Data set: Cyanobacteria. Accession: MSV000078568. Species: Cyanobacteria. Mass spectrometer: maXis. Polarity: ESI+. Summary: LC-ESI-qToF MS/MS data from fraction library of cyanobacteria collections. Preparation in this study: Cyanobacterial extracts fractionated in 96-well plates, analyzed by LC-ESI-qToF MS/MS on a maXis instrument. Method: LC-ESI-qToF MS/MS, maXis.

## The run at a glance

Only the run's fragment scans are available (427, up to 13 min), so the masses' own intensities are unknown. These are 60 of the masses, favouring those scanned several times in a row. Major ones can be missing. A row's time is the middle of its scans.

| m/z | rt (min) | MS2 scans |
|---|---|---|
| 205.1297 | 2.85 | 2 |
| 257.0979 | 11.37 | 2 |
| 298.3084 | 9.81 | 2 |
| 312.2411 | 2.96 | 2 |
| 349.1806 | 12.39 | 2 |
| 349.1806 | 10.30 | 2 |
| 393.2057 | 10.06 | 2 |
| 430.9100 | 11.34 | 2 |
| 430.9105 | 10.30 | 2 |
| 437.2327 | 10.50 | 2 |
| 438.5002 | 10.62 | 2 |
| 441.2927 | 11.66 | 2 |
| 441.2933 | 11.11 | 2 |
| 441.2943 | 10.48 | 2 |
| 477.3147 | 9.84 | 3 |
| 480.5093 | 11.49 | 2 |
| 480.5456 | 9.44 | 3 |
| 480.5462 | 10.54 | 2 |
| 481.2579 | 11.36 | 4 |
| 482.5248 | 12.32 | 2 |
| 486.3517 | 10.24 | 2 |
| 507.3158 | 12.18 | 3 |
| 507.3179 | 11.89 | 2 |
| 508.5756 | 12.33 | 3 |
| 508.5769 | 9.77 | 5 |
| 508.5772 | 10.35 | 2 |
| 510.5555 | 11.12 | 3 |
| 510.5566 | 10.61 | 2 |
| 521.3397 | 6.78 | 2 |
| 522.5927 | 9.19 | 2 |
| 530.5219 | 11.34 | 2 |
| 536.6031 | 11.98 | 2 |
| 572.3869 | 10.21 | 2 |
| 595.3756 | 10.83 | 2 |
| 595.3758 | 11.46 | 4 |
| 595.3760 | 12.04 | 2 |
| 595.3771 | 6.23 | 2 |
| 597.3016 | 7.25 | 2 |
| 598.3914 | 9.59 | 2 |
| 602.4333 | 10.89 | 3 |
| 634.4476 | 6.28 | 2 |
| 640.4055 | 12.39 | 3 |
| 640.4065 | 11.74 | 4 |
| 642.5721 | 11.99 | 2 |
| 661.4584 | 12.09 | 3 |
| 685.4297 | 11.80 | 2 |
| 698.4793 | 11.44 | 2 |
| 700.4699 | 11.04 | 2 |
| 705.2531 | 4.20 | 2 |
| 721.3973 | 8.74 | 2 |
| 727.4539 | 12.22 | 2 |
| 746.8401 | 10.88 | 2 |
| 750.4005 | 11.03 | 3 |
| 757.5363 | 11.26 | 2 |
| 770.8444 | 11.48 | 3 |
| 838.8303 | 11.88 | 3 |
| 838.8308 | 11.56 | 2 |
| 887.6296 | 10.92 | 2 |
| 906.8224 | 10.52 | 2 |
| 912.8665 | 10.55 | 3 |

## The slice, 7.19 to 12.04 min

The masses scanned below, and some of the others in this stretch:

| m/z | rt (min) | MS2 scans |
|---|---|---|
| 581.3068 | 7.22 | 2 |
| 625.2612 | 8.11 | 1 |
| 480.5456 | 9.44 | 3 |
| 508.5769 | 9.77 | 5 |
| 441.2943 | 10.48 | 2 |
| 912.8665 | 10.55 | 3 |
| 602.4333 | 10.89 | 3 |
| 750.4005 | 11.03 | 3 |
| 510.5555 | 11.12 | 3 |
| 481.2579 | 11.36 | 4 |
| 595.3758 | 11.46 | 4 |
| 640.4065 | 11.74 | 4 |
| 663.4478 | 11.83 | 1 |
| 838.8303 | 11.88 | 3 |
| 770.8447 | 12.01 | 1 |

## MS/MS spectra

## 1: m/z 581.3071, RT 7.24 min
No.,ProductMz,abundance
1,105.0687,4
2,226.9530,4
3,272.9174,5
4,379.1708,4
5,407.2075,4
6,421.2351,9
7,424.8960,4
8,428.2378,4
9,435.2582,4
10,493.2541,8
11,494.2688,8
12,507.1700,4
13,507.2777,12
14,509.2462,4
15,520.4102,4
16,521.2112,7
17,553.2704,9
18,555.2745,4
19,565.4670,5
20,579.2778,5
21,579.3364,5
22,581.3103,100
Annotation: Ion formula probably C35H41N4O4+. A better scan would help confirm this.
Assigned peaks:
105.0687 C8H9+
379.1708 C27H23O2+
435.2582 C29H31N4+
494.2688 C33H36NO3+
507.2777 C32H35N4O2+
509.2462 C32H33N2O4+
581.3103 precursor

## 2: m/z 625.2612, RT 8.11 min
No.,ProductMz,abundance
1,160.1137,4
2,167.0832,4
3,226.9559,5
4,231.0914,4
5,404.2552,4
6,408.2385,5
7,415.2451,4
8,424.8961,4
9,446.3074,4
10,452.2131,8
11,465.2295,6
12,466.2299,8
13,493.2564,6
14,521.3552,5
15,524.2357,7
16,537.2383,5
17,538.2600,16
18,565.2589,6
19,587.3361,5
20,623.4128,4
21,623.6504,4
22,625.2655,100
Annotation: Ion formula probably C35H37N4O7+. A better scan would help confirm this.

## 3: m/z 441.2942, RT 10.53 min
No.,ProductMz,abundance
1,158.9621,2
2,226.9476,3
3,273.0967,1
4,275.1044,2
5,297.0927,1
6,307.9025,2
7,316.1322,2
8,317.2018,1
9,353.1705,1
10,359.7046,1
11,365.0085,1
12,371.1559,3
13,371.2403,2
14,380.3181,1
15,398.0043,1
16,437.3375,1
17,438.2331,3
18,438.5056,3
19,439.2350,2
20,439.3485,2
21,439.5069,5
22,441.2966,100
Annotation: Ion formula probably C26H42NaO4+. A better scan would help confirm this.

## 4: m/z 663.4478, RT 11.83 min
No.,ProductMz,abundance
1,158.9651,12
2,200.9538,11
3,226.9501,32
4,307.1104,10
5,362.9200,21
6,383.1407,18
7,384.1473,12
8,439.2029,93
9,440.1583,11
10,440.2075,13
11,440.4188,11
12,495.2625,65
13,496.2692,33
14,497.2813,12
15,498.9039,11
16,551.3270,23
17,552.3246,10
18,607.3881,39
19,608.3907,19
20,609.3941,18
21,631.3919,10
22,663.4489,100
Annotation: Ion formula probably C42H64O4P+.
Assigned peaks:
383.1407 C22H24O4P+
439.2029 C26H32O4P+
495.2625 C30H40O4P+
497.2813 C30H42O4P+
551.3270 C34H48O4P+
607.3881 C38H56O4P+
663.4489 precursor
Candidates for C42H63O4P [M+H]+, with the chance of each:
22% Tris(2,4-di-tert-butylphenyl)phosphate, CC(C)(C)c1ccc(OP(=O)(Oc2ccc(C(C)(C)C)cc2C(C)(C)C)Oc2ccc(C(C)(C)C)cc2C(C)(C)C)c(C(C)(C)C)c1
3% tris(2,6-ditert-butylphenyl) phosphate, CC(C)(C)c1cccc(C(C)(C)C)c1OP(=O)(Oc1c(C(C)(C)C)cccc1C(C)(C)C)Oc1c(C(C)(C)C)cccc1C(C)(C)C
75% not listed

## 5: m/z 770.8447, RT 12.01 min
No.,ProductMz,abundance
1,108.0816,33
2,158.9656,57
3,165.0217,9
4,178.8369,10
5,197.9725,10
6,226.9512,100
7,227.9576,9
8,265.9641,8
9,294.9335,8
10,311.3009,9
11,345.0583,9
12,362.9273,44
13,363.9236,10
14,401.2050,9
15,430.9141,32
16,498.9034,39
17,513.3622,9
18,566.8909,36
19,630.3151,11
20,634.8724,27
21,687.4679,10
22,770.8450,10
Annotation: Probably not a sample metabolite as such: salt cluster ion, C11H7O18F6Na10+. A better scan would help confirm this.

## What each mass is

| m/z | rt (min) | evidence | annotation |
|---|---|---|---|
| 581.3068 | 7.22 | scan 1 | tentatively C35H41N4O4+ |
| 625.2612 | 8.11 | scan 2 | tentatively C35H37N4O7+ |
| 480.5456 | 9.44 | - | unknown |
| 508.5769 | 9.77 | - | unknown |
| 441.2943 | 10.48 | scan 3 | tentatively C26H42NaO4+ |
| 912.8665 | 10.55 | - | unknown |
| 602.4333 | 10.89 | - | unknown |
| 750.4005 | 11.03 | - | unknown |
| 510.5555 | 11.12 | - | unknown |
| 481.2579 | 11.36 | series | likely a PEG-type polymer or detergent, one of a series with steps of C2H4O |
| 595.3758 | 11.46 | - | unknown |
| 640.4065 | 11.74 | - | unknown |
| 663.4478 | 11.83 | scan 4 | tentatively C42H64O4P+ |
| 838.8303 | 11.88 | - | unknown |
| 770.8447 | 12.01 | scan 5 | probably a salt cluster ion |